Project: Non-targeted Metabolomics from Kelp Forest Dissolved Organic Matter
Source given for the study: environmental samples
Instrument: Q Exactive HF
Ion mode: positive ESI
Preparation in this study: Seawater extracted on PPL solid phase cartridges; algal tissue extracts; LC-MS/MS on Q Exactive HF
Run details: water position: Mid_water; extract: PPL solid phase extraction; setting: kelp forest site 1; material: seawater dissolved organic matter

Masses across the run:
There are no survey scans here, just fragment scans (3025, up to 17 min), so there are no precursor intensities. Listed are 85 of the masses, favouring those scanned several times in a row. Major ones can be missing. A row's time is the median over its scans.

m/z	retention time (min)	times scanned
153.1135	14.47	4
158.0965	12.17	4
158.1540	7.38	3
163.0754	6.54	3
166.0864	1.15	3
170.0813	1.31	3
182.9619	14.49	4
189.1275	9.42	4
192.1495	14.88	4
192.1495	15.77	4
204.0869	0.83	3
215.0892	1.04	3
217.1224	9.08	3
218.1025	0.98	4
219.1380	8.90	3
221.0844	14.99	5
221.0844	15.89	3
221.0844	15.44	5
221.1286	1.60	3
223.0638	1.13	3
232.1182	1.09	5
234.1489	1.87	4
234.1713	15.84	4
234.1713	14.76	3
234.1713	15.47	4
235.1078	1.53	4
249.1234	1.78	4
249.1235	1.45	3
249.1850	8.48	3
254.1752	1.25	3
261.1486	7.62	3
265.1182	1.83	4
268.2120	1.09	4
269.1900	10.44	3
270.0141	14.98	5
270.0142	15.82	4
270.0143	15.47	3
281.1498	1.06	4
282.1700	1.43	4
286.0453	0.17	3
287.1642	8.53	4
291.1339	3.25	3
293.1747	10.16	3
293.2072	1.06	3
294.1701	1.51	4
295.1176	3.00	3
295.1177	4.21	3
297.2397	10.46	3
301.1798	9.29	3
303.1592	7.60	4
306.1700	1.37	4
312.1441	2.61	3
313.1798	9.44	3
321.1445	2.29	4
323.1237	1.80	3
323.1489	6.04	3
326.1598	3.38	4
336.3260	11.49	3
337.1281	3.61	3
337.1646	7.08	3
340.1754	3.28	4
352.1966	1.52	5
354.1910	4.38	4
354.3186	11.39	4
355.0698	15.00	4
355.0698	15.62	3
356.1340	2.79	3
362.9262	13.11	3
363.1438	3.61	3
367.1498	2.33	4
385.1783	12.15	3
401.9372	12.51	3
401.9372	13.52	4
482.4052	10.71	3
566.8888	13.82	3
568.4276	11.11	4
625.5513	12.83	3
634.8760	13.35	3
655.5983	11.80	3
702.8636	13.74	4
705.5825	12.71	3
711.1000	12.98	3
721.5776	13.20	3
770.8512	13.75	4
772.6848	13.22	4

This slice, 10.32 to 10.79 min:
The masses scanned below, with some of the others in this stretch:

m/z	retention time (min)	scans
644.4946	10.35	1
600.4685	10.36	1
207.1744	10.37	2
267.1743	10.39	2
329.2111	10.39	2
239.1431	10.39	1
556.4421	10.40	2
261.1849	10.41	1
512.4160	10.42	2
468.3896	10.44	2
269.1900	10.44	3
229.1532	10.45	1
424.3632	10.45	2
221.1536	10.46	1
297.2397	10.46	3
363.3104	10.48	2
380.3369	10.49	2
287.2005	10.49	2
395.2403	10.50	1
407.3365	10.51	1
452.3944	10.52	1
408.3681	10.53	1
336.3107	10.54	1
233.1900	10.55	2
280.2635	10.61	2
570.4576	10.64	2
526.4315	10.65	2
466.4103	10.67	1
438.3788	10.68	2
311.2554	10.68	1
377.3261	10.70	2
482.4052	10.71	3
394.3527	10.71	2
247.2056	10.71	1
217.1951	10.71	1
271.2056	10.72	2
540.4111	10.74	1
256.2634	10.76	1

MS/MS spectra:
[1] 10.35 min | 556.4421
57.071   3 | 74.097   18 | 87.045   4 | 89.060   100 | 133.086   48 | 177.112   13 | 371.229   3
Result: [M+NH4]+ of C28H58O9; a weak lead is Octaethylene glycol monododecyl ether, CCCCCCCCCCCCOCCOCCOCCOCCOCCOCCOCCOCCO or something close to it.
Peaks:
- 89.060 C4H9O2+
- 133.086 C6H13O3+
- 177.112 C8H17O4+

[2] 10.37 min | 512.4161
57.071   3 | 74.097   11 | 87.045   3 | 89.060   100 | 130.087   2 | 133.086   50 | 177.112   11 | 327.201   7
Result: [M+NH4]+ of C26H54O8; a weak lead is Dodecylheptaglycol, CCCCCCCCCCCCOCCOCCOCCOCCOCCOCCOCCO or something close to it.
Peaks:
- 89.060 C4H9O2+
- 133.086 C6H13O3+
- 177.112 C8H17O4+
- 327.201 C14H31O8+ (C12H27N lost)

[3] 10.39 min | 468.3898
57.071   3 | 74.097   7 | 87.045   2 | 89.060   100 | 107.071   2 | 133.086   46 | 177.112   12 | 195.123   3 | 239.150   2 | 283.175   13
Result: C24H54NO7+; most likely C24H50O7 as [M+NH4]+. No structure assigned.
Possible structures for C24H50O7 [M+NH4]+ (probability):
- Hexaethylene glycol monododecyl ether, CCCCCCCCCCCCOCCOCCOCCOCCOCCOCCO 0.38
- CCCCCCCCCCC(C)OCCOCCOCCOCCOCCOCCO (in silico) 0.05
- something else 0.57
Peaks:
- 283.175 C12H27O7+ (C12H27N lost)

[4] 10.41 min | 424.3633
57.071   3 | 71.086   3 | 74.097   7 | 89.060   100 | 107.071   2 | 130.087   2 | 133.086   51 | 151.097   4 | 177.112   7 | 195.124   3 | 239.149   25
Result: Likely Laureth-5, CCCCCCCCCCCCOCCOCCOCCOCCOCCO or a close isomer (C22H46O6, [M+NH4]+).
Possible structures for C22H46O6 [M+NH4]+ (probability):
- Laureth-5, CCCCCCCCCCCCOCCOCCOCCOCCOCCO 0.49
- CCCCCCCCCCC(C)OCCOCCOCCOCCOCCO 0.17
- CCCCCCCCCC(CC)OCCOCCOCCOCCOCCO 0.09
- CCCCCCCC(CCCC)OCCOCCOCCOCCOCCO 0.04
- something else 0.21
Peaks:
- 151.097 C6H15O4+
- 239.149 C10H23O6+ (C12H27N lost)

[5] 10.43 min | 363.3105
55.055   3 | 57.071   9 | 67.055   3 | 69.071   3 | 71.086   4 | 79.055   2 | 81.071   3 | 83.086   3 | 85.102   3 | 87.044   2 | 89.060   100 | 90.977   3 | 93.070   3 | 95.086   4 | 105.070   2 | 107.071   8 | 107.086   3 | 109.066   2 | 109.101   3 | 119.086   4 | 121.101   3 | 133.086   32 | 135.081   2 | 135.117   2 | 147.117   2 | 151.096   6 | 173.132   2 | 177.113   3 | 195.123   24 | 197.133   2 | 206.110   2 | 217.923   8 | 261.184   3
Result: [M+H]+ of C20H42O5; a weak lead is 3,6,9,12-Tetraoxatetracosan-1-ol, CCCCCCCCCCCCOCCOCCOCCOCCO or something close to it.
Possible structures for C20H42O5 [M+H]+ (probability):
- 3,6,9,12-Tetraoxatetracosan-1-ol, CCCCCCCCCCCCOCCOCCOCCOCCO 0.29
- 2-[2-[2-[2-(3-methylundecoxy)ethoxy]ethoxy]ethoxy]ethanol, CCCCCCCCC(C)CCOCCOCCOCCOCCO 0.03
- something else 0.68
Peaks:
- 57.071 C4H9+
- 95.086 C7H11+
- 107.071 C4H11O3+
- 151.096 C6H15O4+
- 195.123 C8H19O5+ (C12H24 lost)

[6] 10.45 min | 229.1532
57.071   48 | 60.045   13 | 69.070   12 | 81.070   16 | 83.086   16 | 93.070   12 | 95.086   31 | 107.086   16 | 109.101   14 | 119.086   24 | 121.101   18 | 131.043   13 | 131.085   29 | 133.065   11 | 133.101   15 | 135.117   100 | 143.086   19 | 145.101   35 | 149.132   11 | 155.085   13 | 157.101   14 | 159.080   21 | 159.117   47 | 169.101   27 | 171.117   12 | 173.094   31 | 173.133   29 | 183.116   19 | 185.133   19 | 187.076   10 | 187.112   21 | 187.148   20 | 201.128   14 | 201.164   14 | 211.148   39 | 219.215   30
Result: By mass alone: 121.101 C9H13+, 109.101 C8H13+, 107.086 C8H11+, 95.086 C7H11+, 93.070 C7H9+, 83.086 C6H11+, 69.070 C5H9+, 57.071 C4H9+.

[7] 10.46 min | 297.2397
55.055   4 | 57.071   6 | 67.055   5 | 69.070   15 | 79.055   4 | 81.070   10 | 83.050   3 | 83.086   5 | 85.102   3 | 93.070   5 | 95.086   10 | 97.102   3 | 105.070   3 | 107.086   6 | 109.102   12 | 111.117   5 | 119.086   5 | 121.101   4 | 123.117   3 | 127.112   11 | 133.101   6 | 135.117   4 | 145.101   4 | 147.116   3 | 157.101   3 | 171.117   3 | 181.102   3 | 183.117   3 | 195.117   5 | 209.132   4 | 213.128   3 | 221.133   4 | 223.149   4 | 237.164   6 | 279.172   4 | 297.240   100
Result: C16H34NaO3+; most likely C16H34O3 as [M+Na]+. No structure assigned. This ion alone may not settle the call.
Peaks:
- 55.055 C4H7+
- 57.071 C4H9+
- 67.055 C5H7+
- 69.070 C5H9+
- 79.055 C6H7+
- 81.070 C6H9+
- 83.050 C5H7O+
- 83.086 C6H11+
- 85.102 C6H13+
- 93.070 C7H9+
- 95.086 C7H11+
- 97.102 C7H13+
- 107.086 C8H11+
- 109.102 C8H13+
- 111.117 C8H15+
- 121.101 C9H13+
- 123.117 C9H15+
- 127.112 C8H15O+
- 135.117 C10H15+
- 297.240 C16H34NaO3+ (precursor)

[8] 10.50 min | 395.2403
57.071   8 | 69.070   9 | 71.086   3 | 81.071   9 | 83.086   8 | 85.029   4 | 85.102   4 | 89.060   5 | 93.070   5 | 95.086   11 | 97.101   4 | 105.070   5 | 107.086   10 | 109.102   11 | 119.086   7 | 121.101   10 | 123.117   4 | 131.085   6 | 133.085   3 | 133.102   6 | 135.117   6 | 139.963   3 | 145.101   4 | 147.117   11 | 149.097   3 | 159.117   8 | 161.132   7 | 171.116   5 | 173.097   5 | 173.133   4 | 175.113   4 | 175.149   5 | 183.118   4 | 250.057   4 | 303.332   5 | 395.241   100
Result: C20H36NaO6+; most likely C20H36O6 as [M+Na]+. No structure assigned.
Peaks:
- 57.071 C4H9+
- 69.070 C5H9+
- 71.086 C5H11+
- 81.071 C6H9+
- 83.086 C6H11+
- 85.029 C4H5O2+
- 85.102 C6H13+
- 89.060 C4H9O2+
- 93.070 C7H9+
- 95.086 C7H11+
- 97.101 C7H13+
- 105.070 C8H9+
- 107.086 C8H11+
- 109.102 C8H13+
- 119.086 C9H11+
- 121.101 C9H13+
- 123.117 C9H15+
- 131.085 C10H11+
- 133.085 C6H13O3+
- 133.102 C10H13+
- 135.117 C10H15+
- 145.101 C11H13+
- 147.117 C11H15+
- 149.097 C10H13O+
- 159.117 C12H15+
- 161.132 C12H17+
- 173.097 C12H13O+
- 173.133 C13H17+
- 175.113 C12H15O+
- 175.149 C13H19+
- 183.118 C14H15+
- 395.241 C20H36NaO6+ (precursor)

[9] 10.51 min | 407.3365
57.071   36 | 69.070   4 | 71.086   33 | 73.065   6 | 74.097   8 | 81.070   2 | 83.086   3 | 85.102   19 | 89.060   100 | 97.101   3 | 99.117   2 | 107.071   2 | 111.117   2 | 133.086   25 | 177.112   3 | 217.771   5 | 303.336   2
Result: Elutes with scan 4, and together they fit one molecule, C22H46O6, as [M+NH4]+ there and [M+H]+ here. Likely Laureth-5, CCCCCCCCCCCCOCCOCCOCCOCCOCCO or a close isomer (C22H46O6, [M+H]+).
Peaks:
- 57.071 C4H9+
- 71.086 C5H11+
- 73.065 C4H9O+
- 85.102 C6H13+

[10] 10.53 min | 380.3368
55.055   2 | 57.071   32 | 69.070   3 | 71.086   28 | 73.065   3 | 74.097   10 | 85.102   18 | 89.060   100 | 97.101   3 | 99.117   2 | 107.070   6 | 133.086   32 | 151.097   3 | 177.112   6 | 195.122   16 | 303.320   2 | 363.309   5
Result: Comes out with scan 5, and together they fit one molecule, C20H42O5, as [M+H]+ there and [M+NH4]+ here. Likely 3,6,9,12-Tetraoxatetracosan-1-ol, CCCCCCCCCCCCOCCOCCOCCOCCO or a close isomer (C20H42O5, [M+NH4]+).
Peaks:
- 57.071 C4H9+
- 71.086 C5H11+
- 85.102 C6H13+
- 107.070 C4H11O3+
- 195.122 C8H19O5+ (C12H27N lost)

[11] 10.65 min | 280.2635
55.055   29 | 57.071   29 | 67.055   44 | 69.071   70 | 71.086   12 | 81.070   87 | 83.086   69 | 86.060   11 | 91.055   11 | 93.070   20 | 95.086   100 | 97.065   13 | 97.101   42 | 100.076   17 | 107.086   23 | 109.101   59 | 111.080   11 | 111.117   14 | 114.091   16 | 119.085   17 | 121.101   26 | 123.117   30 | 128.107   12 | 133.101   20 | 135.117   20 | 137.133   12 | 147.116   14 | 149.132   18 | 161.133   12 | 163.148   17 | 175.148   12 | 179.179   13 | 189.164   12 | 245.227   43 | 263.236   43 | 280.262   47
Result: A weak lead: FA 18:2 amide, C18H33NO, [M+H]+.
Peaks:
- 55.055 C4H7+
- 57.071 C4H9+
- 67.055 C5H7+
- 69.071 C5H9+
- 71.086 C5H11+
- 81.070 C6H9+ (C12H25NO lost)
- 83.086 C6H11+ (C12H23NO lost)
- 86.060 C4H8NO+ (C14H26 lost)
- 91.055 C7H7+
- 93.070 C7H9+ (C11H25NO lost)
- 95.086 C7H11+ (C11H23NO lost)
- 97.065 C6H9O+ (C12H25N lost)
- 97.101 C7H13+ (C11H21NO lost)
- 100.076 C5H10NO+ (C13H24 lost)
- 107.086 C8H11+ (C10H23NO lost)
- 109.101 C8H13+ (C10H21NO lost)
- 111.080 C7H11O+ (C11H23N lost)
- 111.117 C8H15+ (C10H19NO lost)
- 114.091 C6H12NO+ (C12H22 lost)
- 119.085 C9H11+
- 121.101 C9H13+ (C9H21NO lost)
- 123.117 C9H15+ (C9H19NO lost)
- 128.107 C7H14NO+ (C11H20 lost)
- 133.101 C10H13+
- 135.117 C10H15+ (C8H19NO lost)
- 137.133 C10H17+ (C8H17NO lost)
- 147.116 C11H15+
- 149.132 C11H17+ (C7H17NO lost)
- 163.148 C12H19+ (C6H15NO lost)
- 179.179 C13H23+ (C5H11NO lost)
- 245.227 C18H29+ (H2O + NH3 lost)
- 280.262 C18H34NO+ (precursor)

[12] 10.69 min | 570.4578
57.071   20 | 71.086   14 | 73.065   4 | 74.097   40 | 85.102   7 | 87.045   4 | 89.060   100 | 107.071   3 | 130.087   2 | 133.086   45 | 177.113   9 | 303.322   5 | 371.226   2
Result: Tentative composition C29H64NO9+. Likely class: Organooxygen compounds.
Peaks:
- 57.071 C4H9+
- 71.086 C5H11+
- 85.102 C6H13+
- 87.045 C4H7O2+
- 89.060 C4H9O2+
- 133.086 C6H13O3+
- 177.113 C8H17O4+

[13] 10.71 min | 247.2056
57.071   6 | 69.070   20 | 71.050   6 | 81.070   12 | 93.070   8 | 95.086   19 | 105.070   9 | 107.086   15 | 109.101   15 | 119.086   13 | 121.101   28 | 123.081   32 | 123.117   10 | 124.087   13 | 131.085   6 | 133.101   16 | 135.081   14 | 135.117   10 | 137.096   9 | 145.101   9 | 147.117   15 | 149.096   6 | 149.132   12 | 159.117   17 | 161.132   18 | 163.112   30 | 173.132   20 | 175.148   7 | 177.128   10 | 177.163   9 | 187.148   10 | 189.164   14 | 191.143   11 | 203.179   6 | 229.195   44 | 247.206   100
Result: Ion formula C17H27O+; adduct and structure open.
Possible structures for C17H26O [M+H]+ (probability):
- Acetylcedrene, CC(=O)C1=C(C)C2CC3(C1)C(C)CCC3C2(C)C 0.09
- C=C1CCC23CC1C(C)(C)C2C(C(C)=O)CC3C 0.04
- something else 0.87
Peaks:
- 57.071 C4H9+ (C13H18O lost)
- 69.070 C5H9+ (C12H18O lost)
- 71.050 C4H7O+ (C13H20 lost)
- 81.070 C6H9+ (C11H18O lost)
- 93.070 C7H9+ (C10H18O lost)
- 95.086 C7H11+ (C10H16O lost)
- 105.070 C8H9+ (C9H18O lost)
- 107.086 C8H11+ (C9H16O lost)
- 109.101 C8H13+ (C9H14O lost)
- 119.086 C9H11+ (C8H16O lost)
- 121.101 C9H13+ (C8H14O lost)
- 123.081 C8H11O+ (C9H16 lost)
- 123.117 C9H15+ (C8H12O lost)
- 131.085 C10H11+ (C7H16O lost)
- 133.101 C10H13+ (C7H14O lost)
- 135.081 C9H11O+ (C8H16 lost)
- 135.117 C10H15+ (C7H12O lost)
- 137.096 C9H13O+ (C8H14 lost)
- 145.101 C11H13+ (C6H14O lost)
- 147.117 C11H15+ (C6H12O lost)
- 149.096 C10H13O+ (C7H14 lost)
- 149.132 C11H17+ (C6H10O lost)
- 159.117 C12H15+ (C5H12O lost)
- 161.132 C12H17+ (C5H10O lost)
- 163.112 C11H15O+ (C6H12 lost)
- 173.132 C13H17+ (C4H10O lost)
- 175.148 C13H19+ (C4H8O lost)
- 177.128 C12H17O+ (C5H10 lost)
- 187.148 C14H19+ (C3H8O lost)
- 189.164 C14H21+ (C3H6O lost)
- 191.143 C13H19O+ (C4H8 lost)
- 229.195 C17H25+ (H2O lost)
- 247.206 C17H27O+ (precursor)

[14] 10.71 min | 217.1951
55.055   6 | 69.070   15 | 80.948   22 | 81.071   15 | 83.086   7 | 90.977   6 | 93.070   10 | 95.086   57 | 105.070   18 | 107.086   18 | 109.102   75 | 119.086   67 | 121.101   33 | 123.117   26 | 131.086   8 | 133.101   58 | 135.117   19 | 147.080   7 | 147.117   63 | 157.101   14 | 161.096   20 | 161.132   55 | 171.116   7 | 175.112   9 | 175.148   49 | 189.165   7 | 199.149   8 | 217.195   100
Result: Ion formula C16H25+; adduct and structure open.
Peaks:
- 55.055 C4H7+ (C12H18 lost)
- 69.070 C5H9+ (C11H16 lost)
- 81.071 C6H9+ (C10H16 lost)
- 83.086 C6H11+ (C10H14 lost)
- 93.070 C7H9+ (C9H16 lost)
- 95.086 C7H11+ (C9H14 lost)
- 105.070 C8H9+ (C8H16 lost)
- 107.086 C8H11+ (C8H14 lost)
- 109.102 C8H13+ (C8H12 lost)
- 119.086 C9H11+ (C7H14 lost)
- 121.101 C9H13+ (C7H12 lost)
- 123.117 C9H15+ (C7H10 lost)
- 131.086 C10H11+ (C6H14 lost)
- 133.101 C10H13+ (C6H12 lost)
- 135.117 C10H15+ (C6H10 lost)
- 147.117 C11H15+ (C5H10 lost)
- 161.132 C12H17+ (C4H8 lost)
- 175.148 C13H19+ (C3H6 lost)
- 189.165 C14H21+ (C2H4 lost)
- 217.195 C16H25+ (precursor)

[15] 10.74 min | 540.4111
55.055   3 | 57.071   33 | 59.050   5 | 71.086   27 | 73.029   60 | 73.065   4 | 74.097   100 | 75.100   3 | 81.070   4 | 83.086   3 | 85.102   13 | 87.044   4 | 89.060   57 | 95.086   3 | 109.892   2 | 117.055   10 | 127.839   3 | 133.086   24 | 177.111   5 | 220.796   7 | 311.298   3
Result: Ion formula C27H58NO9+; adduct and structure open.
Peaks:
- 57.071 C4H9+
- 59.050 C3H7O+
- 71.086 C5H11+
- 73.029 C3H5O2+
- 85.102 C6H13+
- 89.060 C4H9O2+
- 117.055 C5H9O3+
- 133.086 C6H13O3+

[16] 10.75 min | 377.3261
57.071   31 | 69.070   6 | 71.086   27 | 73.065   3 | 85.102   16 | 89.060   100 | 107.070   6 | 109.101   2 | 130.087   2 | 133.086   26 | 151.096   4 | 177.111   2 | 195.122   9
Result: [M+H]+ of C21H44O5; a weak lead is 2-[2-[2-(2-tridecoxyethoxy)ethoxy]ethoxy]ethanol, CCCCCCCCCCCCCOCCOCCOCCOCCO or something close to it.
Peaks:
- 57.071 C4H9+
- 69.070 C5H9+
- 71.086 C5H11+
- 85.102 C6H13+
- 107.070 C4H11O3+
- 151.096 C6H15O4+

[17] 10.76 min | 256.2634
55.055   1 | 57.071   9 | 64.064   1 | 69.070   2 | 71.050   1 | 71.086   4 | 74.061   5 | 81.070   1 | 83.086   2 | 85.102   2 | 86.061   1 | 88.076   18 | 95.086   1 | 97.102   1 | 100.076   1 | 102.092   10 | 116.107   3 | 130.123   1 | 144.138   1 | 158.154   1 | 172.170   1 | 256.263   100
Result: C16H33NO, seen as [M+H]+. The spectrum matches Palmitamide, CCCCCCCCCCCCCCCC(N)=O (MSI level 2). Chain isomers are possible.
Peaks:
- 55.055 C4H7+
- 57.071 C4H9+ (C12H25NO lost)
- 69.070 C5H9+ (C11H25NO lost)
- 71.050 C4H7O+ (C12H27N lost)
- 71.086 C5H11+ (C11H23NO lost)
- 74.061 C3H8NO+ (C13H26 lost)
- 81.070 C6H9+
- 83.086 C6H11+ (C10H23NO lost)
- 85.102 C6H13+ (C10H21NO lost)
- 86.061 C4H8NO+ (C12H26 lost)
- 88.076 C4H10NO+ (C12H24 lost)
- 95.086 C7H11+
- 97.102 C7H13+ (C9H21NO lost)
- 100.076 C5H10NO+ (C11H24 lost)
- 102.092 C5H12NO+ (C11H22 lost)
- 116.107 C6H14NO+ (C10H20 lost)
- 130.123 C7H16NO+ (C9H18 lost)
- 144.138 C8H18NO+ (C8H16 lost)
- 158.154 C9H20NO+ (C7H14 lost)
- 172.170 C10H22NO+ (C6H12 lost)
- 256.263 C16H34NO+ (precursor)

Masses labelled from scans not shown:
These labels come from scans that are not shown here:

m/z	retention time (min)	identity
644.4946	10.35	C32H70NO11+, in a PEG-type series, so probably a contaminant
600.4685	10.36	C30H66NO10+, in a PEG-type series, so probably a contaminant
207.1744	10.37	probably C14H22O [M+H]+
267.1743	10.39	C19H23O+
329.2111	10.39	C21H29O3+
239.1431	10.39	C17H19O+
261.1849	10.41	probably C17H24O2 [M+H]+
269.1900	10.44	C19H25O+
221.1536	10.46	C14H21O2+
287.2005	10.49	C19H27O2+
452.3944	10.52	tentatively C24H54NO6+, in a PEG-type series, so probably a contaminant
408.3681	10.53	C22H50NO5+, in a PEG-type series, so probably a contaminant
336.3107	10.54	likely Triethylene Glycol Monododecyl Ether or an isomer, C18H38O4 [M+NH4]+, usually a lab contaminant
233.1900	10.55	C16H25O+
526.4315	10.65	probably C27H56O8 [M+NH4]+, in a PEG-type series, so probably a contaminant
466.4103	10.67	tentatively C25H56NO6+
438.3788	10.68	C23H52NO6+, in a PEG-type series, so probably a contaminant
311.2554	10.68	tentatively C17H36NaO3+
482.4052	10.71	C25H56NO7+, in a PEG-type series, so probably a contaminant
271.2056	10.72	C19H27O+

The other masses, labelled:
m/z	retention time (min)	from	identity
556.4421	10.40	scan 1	tentatively Octaethylene glycol monododecyl ether or an isomer, C28H58O9 [M+NH4]+, usually a lab contaminant
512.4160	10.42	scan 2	tentatively Dodecylheptaglycol or an isomer, C26H54O8 [M+NH4]+, usually a lab contaminant
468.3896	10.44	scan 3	probably C24H50O7 [M+NH4]+, in a PEG-type series, so probably a contaminant
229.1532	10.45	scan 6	unknown
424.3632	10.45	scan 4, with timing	probably [M+NH4]+ of the molecule that gives 407.3365 (likely Laureth-5 or an isomer), usually a lab contaminant
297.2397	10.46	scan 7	probably C16H34O3 [M+Na]+
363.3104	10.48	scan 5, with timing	probably [M+H]+ of the molecule that gives 380.3369 (likely 3,6,9,12-Tetraoxatetracosan-1-ol or an isomer), usually a lab contaminant
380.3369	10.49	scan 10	likely 3,6,9,12-Tetraoxatetracosan-1-ol or an isomer, C20H42O5 [M+NH4]+, usually a lab contaminant
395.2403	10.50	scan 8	probably C20H36O6 [M+Na]+
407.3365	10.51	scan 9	likely Laureth-5 or an isomer, C22H46O6 [M+H]+, usually a lab contaminant
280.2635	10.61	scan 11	tentatively FA 18:2 amide, C18H33NO [M+H]+
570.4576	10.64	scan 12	tentatively C29H64NO9+, in a PEG-type series, so probably a contaminant
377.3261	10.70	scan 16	tentatively 2-[2-[2-(2-tridecoxyethoxy)ethoxy]ethoxy]ethanol or an isomer, C21H44O5 [M+H]+, usually a lab contaminant
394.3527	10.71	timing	probably [M+NH4]+ of the molecule that gives 377.3261 (C21H44O5), usually a lab contaminant
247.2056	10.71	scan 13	C17H27O+
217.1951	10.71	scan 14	C16H25+
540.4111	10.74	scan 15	C27H58NO9+
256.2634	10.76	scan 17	putatively Palmitamide or an isomer, C16H33NO [M+H]+, usually a lab contaminant

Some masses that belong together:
- At 10.49 min, 2 masses probably come from one molecule, likely 3,6,9,12-Tetraoxatetracosan-1-ol or an isomer (C20H42O5), usually a lab contaminant: 380.3369 [M+NH4]+ and 363.3104 [M+H]+.
- At 10.51 min, 2 masses probably come from one molecule, likely Laureth-5 or an isomer (C22H46O6), usually a lab contaminant: 407.3365 [M+H]+ and 424.3632 [M+NH4]+.
- At 10.70 min, 2 masses probably come from one molecule, tentatively 2-[2-[2-(2-tridecoxyethoxy)ethoxy]ethoxy]ethanol or an isomer (C21H44O5), usually a lab contaminant: 377.3261 [M+H]+ and 394.3527 [M+NH4]+.